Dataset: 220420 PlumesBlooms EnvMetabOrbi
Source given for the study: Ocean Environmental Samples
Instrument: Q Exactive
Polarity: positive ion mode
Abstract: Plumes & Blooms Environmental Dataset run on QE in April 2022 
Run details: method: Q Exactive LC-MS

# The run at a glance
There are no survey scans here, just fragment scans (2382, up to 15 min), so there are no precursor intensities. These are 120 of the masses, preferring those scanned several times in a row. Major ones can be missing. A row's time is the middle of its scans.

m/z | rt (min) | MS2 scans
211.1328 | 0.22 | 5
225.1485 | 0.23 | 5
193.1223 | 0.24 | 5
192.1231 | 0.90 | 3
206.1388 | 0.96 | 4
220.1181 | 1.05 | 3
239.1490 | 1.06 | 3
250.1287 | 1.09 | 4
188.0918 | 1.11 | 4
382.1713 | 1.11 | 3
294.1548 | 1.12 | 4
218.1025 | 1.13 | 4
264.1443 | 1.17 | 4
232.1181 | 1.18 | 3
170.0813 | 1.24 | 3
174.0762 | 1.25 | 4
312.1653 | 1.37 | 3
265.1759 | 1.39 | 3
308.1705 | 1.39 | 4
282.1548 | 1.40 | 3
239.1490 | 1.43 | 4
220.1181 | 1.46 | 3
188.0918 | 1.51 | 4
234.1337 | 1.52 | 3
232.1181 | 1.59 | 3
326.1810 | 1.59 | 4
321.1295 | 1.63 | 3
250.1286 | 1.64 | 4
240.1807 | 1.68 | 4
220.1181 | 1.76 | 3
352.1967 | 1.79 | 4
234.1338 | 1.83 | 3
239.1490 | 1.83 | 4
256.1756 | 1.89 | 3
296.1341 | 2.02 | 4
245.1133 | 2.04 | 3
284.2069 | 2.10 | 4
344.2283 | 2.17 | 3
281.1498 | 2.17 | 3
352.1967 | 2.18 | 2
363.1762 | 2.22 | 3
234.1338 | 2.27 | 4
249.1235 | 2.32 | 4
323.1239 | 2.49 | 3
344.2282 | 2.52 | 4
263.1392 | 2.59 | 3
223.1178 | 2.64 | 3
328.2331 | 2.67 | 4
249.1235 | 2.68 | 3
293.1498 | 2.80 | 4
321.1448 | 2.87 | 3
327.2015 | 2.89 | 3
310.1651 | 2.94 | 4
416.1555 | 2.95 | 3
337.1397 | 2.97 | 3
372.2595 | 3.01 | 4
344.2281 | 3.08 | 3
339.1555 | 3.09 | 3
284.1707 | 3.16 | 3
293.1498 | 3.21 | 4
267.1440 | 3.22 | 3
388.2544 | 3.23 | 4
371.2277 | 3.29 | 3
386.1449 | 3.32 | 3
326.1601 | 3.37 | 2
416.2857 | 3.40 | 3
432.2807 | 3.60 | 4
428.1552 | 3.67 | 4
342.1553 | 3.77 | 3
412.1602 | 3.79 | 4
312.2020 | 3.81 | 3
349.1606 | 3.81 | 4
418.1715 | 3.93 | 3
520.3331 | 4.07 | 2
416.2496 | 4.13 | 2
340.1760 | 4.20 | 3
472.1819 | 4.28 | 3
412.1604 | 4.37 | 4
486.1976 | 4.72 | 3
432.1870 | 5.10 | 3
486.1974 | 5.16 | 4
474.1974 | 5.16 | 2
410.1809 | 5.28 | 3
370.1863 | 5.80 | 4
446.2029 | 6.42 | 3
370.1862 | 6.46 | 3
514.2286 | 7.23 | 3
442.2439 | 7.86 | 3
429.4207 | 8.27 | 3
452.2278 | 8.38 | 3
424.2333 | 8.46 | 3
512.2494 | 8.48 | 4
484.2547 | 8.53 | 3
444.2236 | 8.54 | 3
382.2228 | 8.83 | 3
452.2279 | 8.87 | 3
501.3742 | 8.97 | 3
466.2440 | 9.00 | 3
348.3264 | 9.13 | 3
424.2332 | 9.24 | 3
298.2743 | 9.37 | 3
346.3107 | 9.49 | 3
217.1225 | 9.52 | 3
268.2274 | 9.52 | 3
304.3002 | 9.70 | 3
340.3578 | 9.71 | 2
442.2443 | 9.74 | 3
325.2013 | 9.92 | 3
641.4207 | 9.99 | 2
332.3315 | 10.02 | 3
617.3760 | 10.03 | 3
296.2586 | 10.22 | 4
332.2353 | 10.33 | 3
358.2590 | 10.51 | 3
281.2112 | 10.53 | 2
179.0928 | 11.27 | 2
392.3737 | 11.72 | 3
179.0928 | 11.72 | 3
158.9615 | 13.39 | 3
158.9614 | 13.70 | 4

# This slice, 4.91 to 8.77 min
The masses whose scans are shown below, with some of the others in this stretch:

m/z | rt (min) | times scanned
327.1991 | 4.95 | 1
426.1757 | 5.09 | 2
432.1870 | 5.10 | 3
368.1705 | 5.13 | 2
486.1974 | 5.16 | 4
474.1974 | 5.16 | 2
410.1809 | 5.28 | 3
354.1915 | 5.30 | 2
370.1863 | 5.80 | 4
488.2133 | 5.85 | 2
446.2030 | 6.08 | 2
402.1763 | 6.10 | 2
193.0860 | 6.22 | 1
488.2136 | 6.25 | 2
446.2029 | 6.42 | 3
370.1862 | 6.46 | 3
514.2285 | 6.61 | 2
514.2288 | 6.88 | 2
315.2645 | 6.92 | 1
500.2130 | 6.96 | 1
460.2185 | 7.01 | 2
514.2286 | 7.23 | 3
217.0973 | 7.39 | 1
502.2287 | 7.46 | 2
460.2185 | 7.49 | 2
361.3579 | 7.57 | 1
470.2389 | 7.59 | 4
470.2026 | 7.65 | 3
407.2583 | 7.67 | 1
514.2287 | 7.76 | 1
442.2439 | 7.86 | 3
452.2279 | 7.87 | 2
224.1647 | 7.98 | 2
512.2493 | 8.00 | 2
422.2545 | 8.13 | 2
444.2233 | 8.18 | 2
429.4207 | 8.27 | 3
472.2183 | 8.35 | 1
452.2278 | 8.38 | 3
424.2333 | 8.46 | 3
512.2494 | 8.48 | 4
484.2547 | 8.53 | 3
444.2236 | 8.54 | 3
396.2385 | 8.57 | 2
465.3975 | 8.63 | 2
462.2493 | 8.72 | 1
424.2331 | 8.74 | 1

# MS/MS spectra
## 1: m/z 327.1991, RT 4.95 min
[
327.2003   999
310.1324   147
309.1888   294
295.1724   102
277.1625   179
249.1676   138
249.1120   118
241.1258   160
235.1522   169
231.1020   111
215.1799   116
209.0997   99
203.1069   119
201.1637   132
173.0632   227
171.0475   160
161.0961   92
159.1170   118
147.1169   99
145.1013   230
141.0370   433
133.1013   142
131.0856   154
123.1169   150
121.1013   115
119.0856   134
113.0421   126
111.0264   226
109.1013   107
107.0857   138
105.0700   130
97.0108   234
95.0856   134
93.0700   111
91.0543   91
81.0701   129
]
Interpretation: Ion formula C18H31O3S+; adduct and structure open. Confidence 0.95.
Peak formulas, by exact mass:
  81.0701 C6H9+
  91.0543 C7H7+
  93.0700 C7H9+
  95.0856 C7H11+
  97.0108 C5H5S+
  105.0700 C8H9+
  107.0857 C8H11+
  109.1013 C8H13+
  111.0264 C6H7S+
  113.0421 C6H9S+
  119.0856 C9H11+
  121.1013 C9H13+
  123.1169 C9H15+
  131.0856 C10H11+
  133.1013 C10H13+
  141.0370 C7H9OS+
  145.1013 C11H13+
  147.1169 C11H15+
  159.1170 C12H15+
  161.0961 C11H13O+
  171.0475 C8H11O2S+
  173.0632 C8H13O2S+
  201.1637 C15H21+
  209.0997 C12H17OS+
  215.1799 C16H23+
  235.1522 C15H23S+
  241.1258 C13H21O2S+
  249.1676 C16H25S+
  277.1625 C17H25OS+
  295.1724 C17H27O2S+
  309.1888 C18H29O2S+
  327.2003 precursor

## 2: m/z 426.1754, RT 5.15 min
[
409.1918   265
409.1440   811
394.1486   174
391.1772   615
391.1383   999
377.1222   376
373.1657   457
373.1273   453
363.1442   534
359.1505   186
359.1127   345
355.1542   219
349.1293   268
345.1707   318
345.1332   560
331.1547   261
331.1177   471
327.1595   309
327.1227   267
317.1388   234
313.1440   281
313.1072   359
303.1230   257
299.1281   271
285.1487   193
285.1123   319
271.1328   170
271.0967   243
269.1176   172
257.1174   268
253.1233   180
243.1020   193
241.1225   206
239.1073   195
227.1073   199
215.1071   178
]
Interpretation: C20H28NO9+; most likely C20H24O9 as [M+NH4]+. No structure assigned. Confidence 0.99.
Peak formulas, by exact mass:
  215.1071 C14H15O2+
  227.1073 C15H15O2+
  241.1225 C16H17O2+
  243.1020 C15H15O3+
  253.1233 C17H17O2+
  257.1174 C16H17O3+
  269.1176 C17H17O3+
  271.1328 C17H19O3+
  285.1123 C17H17O4+
  285.1487 C18H21O3+
  299.1281 C18H19O4+
  303.1230 C17H19O5+
  313.1072 C18H17O5+
  313.1440 C19H21O4+
  317.1388 C18H21O5+
  327.1227 C19H19O5+
  331.1177 C18H19O6+
  331.1547 C19H23O5+
  345.1332 C19H21O6+
  349.1293 C18H21O7+
  359.1127 C19H19O7+
  363.1442 C19H23O7+
  391.1383 C20H23O8+

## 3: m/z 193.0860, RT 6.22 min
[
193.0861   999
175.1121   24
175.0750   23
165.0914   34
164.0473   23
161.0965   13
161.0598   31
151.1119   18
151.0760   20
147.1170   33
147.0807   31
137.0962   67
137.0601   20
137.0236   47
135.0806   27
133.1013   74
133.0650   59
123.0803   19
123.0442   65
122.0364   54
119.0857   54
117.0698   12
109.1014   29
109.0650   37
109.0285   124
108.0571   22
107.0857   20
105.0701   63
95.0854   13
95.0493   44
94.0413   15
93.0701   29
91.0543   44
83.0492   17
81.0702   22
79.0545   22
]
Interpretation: Ion formula C11H13O3+; adduct and structure open. Confidence 1.00.
Peak formulas, by exact mass:
  79.0545 C6H7+
  81.0702 C6H9+
  83.0492 C5H7O+
  91.0543 C7H7+
  93.0701 C7H9+
  94.0413 C6H6O+•
  95.0493 C6H7O+
  95.0854 C7H11+
  105.0701 C8H9+
  107.0857 C8H11+
  108.0571 C7H8O+•
  109.0285 C6H5O2+
  109.0650 C7H9O+
  109.1014 C8H13+
  117.0698 C9H9+
  119.0857 C9H11+
  122.0364 C7H6O2+•
  123.0442 C7H7O2+
  123.0803 C8H11O+
  133.0650 C9H9O+
  135.0806 C9H11O+
  137.0236 C7H5O3+
  137.0601 C8H9O2+
  137.0962 C9H13O+
  147.0807 C10H11O+
  151.0760 C9H11O2+
  161.0598 C10H9O2+
  164.0473 C9H8O3+•
  165.0914 C10H13O2+
  175.0750 C11H11O2+
  193.0861 precursor

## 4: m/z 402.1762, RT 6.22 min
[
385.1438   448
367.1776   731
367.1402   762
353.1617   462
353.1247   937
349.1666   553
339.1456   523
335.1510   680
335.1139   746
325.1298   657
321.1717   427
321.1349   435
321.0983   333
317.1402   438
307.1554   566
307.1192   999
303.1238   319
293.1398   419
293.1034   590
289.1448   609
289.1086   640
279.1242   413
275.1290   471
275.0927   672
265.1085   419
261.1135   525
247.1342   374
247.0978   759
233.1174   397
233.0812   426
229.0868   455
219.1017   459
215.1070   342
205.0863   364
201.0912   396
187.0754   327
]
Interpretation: C18H28NO9+; most likely C18H24O9 as [M+NH4]+. No structure assigned.

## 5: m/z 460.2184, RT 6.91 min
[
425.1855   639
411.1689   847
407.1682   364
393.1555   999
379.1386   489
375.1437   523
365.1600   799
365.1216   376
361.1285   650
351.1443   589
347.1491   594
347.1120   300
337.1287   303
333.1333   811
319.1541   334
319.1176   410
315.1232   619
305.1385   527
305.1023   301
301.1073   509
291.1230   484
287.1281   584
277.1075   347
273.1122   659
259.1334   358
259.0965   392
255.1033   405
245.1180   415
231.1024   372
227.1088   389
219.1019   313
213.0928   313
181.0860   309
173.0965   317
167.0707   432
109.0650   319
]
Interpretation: C21H34NO10+; most likely C21H30O10 as [M+NH4]+. No structure assigned. Confidence 0.90.
Peak formulas, by exact mass:
  109.0650 C7H9O+
  167.0707 C9H11O3+
  173.0965 C12H13O+
  181.0860 C10H13O3+
  219.1019 C13H15O3+
  231.1024 C14H15O3+
  245.1180 C15H17O3+
  315.1232 C18H19O5+
  319.1541 C18H23O5+
  333.1333 C18H21O6+
  347.1120 C18H19O7+
  347.1491 C19H23O6+
  351.1443 C18H23O7+
  361.1285 C19H21O7+
  365.1600 C19H25O7+
  375.1437 C20H23O7+
  379.1386 C19H23O8+
  393.1555 C20H25O8+

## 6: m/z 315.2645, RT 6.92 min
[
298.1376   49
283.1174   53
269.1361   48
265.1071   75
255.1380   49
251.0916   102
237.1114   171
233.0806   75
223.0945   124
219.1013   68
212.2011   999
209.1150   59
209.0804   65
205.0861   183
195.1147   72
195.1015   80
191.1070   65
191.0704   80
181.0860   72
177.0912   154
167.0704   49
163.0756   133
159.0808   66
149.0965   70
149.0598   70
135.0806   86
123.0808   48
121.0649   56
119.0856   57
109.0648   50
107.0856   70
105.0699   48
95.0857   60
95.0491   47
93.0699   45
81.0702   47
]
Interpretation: Ion formula C17H35N2O3+; adduct and structure open. Confidence 0.99.
Peak formulas, by exact mass:
  81.0702 C6H9+
  93.0699 C7H9+
  95.0491 C6H7O+
  95.0857 C7H11+
  105.0699 C8H9+
  107.0856 C8H11+
  109.0648 C7H9O+
  119.0856 C9H11+
  121.0649 C8H9O+
  123.0808 C8H11O+
  135.0806 C9H11O+
  149.0598 C9H9O2+
  149.0965 C10H13O+
  159.0808 C11H11O+
  163.0756 C10H11O2+
  167.0704 C9H11O3+
  212.2011 C13H26NO+
Ranked candidates for C17H34N2O3 [M+H]+:
  2-[3-(decanoylamino)propyl-dimethylazaniumyl]acetate, CCCCCCCCCC(=O)NCCC[N+](C)(C)CC(=O)[O-], p=14%
  something else, p=86%

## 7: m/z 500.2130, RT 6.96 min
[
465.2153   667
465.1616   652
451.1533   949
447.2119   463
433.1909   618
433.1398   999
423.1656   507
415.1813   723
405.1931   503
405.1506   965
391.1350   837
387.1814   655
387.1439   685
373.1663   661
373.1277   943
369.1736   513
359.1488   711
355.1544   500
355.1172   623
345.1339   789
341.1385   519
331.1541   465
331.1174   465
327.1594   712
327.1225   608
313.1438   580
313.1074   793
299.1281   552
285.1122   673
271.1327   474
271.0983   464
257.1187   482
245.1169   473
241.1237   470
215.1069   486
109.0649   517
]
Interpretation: Ion formula C23H34NO11+; adduct and structure open. This scan alone may not settle the call.

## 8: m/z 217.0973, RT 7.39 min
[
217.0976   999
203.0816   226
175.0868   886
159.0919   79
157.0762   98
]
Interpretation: C12H13N2O2+; most likely C12H12N2O2 as [M+H]+. No structure assigned. Confidence 0.99.
Peak formulas, by exact mass:
  157.0762 C10H9N2+
  159.0919 C10H11N2+
  175.0868 C10H11N2O+
  203.0816 C11H11N2O2+
  217.0976 precursor

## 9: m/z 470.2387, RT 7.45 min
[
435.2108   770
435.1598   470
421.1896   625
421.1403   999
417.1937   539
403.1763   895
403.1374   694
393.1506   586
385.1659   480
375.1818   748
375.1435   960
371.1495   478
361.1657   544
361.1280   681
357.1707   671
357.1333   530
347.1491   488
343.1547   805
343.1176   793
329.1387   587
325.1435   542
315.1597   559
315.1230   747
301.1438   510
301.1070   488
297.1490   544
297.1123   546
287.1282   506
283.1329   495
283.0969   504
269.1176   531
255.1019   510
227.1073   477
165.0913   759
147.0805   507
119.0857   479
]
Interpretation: C23H36NO9+; most likely C23H32O9 as [M+NH4]+. No structure assigned.

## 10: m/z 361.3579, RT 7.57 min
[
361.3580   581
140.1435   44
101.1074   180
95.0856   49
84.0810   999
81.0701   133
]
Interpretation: C24H45N2+; most likely C24H44N2 as [M+H]+. No structure assigned. Confidence 0.94.
Peak formulas, by exact mass:
  81.0701 C6H9+
  84.0810 C5H10N+
  95.0856 C7H11+
  101.1074 C5H13N2+
  140.1435 C9H18N+
  361.3580 precursor

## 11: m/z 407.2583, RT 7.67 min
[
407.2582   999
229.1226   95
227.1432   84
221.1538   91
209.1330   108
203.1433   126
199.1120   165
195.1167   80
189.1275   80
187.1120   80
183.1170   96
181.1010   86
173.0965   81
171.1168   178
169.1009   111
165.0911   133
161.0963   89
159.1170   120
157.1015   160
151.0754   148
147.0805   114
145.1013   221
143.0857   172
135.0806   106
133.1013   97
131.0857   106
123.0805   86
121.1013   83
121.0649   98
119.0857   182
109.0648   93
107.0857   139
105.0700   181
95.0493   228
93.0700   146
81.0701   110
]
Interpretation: Ion formula probably C27H35O3+. Confidence 0.84.
Peak formulas, by exact mass:
  81.0701 C6H9+
  93.0700 C7H9+
  95.0493 C6H7O+
  105.0700 C8H9+
  107.0857 C8H11+
  109.0648 C7H9O+
  119.0857 C9H11+
  121.0649 C8H9O+
  121.1013 C9H13+
  123.0805 C8H11O+
  131.0857 C10H11+
  133.1013 C10H13+
  135.0806 C9H11O+
  143.0857 C11H11+
  145.1013 C11H13+
  147.0805 C10H11O+
  151.0754 C9H11O2+
  157.1015 C12H13+
  159.1170 C12H15+
  161.0963 C11H13O+
  165.0911 C10H13O2+
  169.1009 C13H13+
  171.1168 C13H15+
  173.0965 C12H13O+
  181.1010 C14H13+
  183.1170 C14H15+
  187.1120 C13H15O+
  189.1275 C13H17O+
  195.1167 C15H15+
  199.1120 C14H15O+
  203.1433 C14H19O+
  209.1330 C16H17+
  221.1538 C14H21O2+
  227.1432 C16H19O+
  229.1226 C15H17O2+
  407.2582 precursor

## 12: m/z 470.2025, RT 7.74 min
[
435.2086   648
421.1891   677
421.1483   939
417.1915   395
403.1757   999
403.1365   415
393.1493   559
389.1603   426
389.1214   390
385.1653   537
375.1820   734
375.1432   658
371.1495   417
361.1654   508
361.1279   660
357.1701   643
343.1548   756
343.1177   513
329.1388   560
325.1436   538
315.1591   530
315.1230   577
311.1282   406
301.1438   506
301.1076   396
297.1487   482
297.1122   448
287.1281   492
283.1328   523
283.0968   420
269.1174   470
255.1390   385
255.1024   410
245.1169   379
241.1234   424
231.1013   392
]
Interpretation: C22H32NO10+; most likely C22H28O10 as [M+NH4]+. No structure assigned. Confidence 0.96.
Peak formulas, by exact mass:
  231.1013 C14H15O3+
  241.1234 C16H17O2+
  245.1169 C15H17O3+
  255.1024 C16H15O3+
  255.1390 C17H19O2+
  287.1281 C17H19O4+
  297.1487 C19H21O3+
  301.1438 C18H21O4+
  311.1282 C19H19O4+
  315.1591 C19H23O4+
  325.1436 C20H21O4+
  329.1388 C19H21O5+
  343.1177 C19H19O6+
  343.1548 C20H23O5+
  357.1701 C21H25O5+
  361.1279 C19H21O7+
  361.1654 C20H25O6+
  371.1495 C21H23O6+
  375.1432 C20H23O7+
  389.1603 C21H25O7+

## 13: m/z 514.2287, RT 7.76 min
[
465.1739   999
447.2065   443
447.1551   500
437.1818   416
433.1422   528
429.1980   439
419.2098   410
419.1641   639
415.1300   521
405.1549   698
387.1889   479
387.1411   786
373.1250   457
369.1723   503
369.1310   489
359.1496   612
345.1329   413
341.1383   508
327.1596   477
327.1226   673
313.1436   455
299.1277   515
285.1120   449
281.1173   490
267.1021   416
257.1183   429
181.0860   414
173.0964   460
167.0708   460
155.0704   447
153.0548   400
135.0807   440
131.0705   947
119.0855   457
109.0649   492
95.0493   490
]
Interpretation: Ion formula probably C24H36NO11+. The call may need more than this one scan. Confidence 0.74.
Peak formulas, by exact mass:
  95.0493 C6H7O+
  109.0649 C7H9O+
  119.0855 C9H11+
  131.0705 C6H11O3+
  135.0807 C9H11O+
  153.0548 C8H9O3+
  155.0704 C8H11O3+
  167.0708 C9H11O3+
  173.0964 C12H13O+
  181.0860 C10H13O3+
  257.1183 C16H17O3+
  267.1021 C17H15O3+
  281.1173 C18H17O3+
  387.1889 C18H29NO8+•
  405.1549 C21H25O8+
  437.1818 C22H29O9+

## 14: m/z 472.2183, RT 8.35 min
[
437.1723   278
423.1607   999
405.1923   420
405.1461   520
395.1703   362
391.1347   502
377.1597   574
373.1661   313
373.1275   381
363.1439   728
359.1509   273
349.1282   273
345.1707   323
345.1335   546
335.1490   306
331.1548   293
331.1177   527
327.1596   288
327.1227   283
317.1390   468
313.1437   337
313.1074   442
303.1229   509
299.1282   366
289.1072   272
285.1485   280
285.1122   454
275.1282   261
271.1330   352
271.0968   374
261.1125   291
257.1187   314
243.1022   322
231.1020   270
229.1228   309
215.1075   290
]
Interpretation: Ion formula probably C22H34NO10+. The call may need more than this one scan.

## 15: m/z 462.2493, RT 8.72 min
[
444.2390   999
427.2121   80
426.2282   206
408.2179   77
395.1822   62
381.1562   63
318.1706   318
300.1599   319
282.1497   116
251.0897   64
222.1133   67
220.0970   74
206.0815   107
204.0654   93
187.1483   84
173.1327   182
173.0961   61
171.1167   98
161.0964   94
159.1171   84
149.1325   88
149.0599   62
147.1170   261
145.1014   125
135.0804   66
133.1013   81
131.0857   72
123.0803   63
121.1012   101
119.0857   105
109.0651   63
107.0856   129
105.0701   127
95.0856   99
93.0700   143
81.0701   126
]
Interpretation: C25H36NO7+; most likely C25H35NO7 as [M+H]+. No structure assigned. Confidence 0.71.
Peak formulas, by exact mass:
  81.0701 C6H9+
  93.0700 C7H9+
  95.0856 C7H11+
  105.0701 C8H9+
  107.0856 C8H11+
  109.0651 C7H9O+
  119.0857 C9H11+
  121.1012 C9H13+
  123.0803 C8H11O+
  131.0857 C10H11+
  133.1013 C10H13+
  135.0804 C9H11O+
  145.1014 C11H13+
  147.1170 C11H15+
  149.0599 C9H9O2+
  149.1325 C11H17+
  159.1171 C12H15+
  161.0964 C11H13O+
  171.1167 C13H15+
  173.0961 C12H13O+
  173.1327 C13H17+
  187.1483 C14H19+
  204.0654 C11H10NO3+
  206.0815 C11H12NO3+
  220.0970 C12H14NO3+
  222.1133 C12H16NO3+
  282.1497 C18H20NO2+
  300.1599 C18H22NO3+
  318.1706 C18H24NO4+
  408.2179 C25H30NO4+
  426.2282 C25H32NO5+
  427.2121 C25H31O6+
  444.2390 C25H34NO6+

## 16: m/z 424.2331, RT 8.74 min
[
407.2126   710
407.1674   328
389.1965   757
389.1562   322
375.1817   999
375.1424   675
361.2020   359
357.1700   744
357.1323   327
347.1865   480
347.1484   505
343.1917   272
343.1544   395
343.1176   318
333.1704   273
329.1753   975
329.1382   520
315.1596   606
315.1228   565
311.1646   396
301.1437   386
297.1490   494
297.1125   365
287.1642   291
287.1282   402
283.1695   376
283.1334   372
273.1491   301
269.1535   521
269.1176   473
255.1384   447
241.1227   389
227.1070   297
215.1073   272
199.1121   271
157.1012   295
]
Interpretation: C22H34NO7+; most likely C22H30O7 as [M+NH4]+. No structure assigned. Confidence 0.95.
Peak formulas, by exact mass:
  157.1012 C12H13+
  199.1121 C14H15O+
  215.1073 C14H15O2+
  227.1070 C15H15O2+
  273.1491 C17H21O3+
  283.1695 C19H23O2+
  287.1642 C18H23O3+
  297.1490 C19H21O3+
  311.1646 C20H23O3+
  315.1596 C19H23O4+
  329.1382 C19H21O5+
  329.1753 C20H25O4+
  333.1704 C19H25O5+
  343.1544 C20H23O5+
  343.1917 C21H27O4+
  347.1484 C19H23O6+
  347.1865 C20H27O5+
  357.1700 C21H25O5+
  361.2020 C21H29O5+
  375.1817 C21H27O6+
  389.1965 C22H29O6+

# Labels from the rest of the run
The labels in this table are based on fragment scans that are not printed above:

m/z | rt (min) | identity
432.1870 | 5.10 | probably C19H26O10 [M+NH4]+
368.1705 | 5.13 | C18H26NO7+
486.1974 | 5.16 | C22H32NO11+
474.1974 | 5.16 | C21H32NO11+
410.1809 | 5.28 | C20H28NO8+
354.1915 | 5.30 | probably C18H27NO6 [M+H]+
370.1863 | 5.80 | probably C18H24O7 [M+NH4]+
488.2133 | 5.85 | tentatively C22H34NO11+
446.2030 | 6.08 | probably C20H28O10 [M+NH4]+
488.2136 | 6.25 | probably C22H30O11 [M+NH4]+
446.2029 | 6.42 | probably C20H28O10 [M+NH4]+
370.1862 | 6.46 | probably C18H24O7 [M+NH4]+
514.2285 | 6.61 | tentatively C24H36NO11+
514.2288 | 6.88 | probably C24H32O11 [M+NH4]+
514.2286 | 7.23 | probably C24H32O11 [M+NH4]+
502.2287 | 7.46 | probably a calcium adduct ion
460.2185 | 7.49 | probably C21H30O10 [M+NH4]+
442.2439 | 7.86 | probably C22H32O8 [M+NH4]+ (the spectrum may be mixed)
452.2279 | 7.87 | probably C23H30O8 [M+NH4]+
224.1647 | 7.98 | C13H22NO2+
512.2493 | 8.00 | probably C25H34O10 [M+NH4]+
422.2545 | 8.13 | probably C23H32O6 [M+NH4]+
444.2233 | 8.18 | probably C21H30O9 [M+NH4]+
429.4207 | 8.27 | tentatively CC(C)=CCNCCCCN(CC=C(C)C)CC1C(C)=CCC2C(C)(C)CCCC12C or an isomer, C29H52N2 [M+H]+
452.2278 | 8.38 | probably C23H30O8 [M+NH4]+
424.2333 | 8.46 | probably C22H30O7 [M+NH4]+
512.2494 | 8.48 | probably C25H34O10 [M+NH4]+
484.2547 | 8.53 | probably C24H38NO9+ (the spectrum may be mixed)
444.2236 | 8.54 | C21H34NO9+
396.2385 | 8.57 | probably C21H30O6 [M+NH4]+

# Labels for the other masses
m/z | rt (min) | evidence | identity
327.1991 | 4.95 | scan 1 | C18H31O3S+
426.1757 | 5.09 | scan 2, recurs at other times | probably C20H24O9 [M+NH4]+ (perhaps background, or a peak's tail)
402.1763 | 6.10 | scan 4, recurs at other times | probably C18H24O9 [M+NH4]+ (perhaps background, or a peak's tail)
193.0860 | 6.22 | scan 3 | C11H13O3+
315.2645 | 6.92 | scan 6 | C17H35N2O3+
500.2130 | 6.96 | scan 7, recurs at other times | probably C23H34NO11+ (perhaps background, or a peak's tail)
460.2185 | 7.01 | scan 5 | probably C21H30O10 [M+NH4]+
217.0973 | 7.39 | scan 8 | probably C12H12N2O2 [M+H]+
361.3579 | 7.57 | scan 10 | probably C24H44N2 [M+H]+
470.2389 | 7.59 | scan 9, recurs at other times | probably C23H32O9 [M+NH4]+ (perhaps background, or a peak's tail)
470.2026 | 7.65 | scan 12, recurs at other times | probably C22H28O10 [M+NH4]+ (perhaps background, or a peak's tail)
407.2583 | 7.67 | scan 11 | tentatively C27H35O3+
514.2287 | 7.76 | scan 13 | tentatively C24H36NO11+
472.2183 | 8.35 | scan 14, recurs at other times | tentatively C22H34NO10+ (perhaps background, or a peak's tail)
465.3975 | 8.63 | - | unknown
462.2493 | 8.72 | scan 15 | probably C25H35NO7 [M+H]+
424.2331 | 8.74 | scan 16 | probably C22H30O7 [M+NH4]+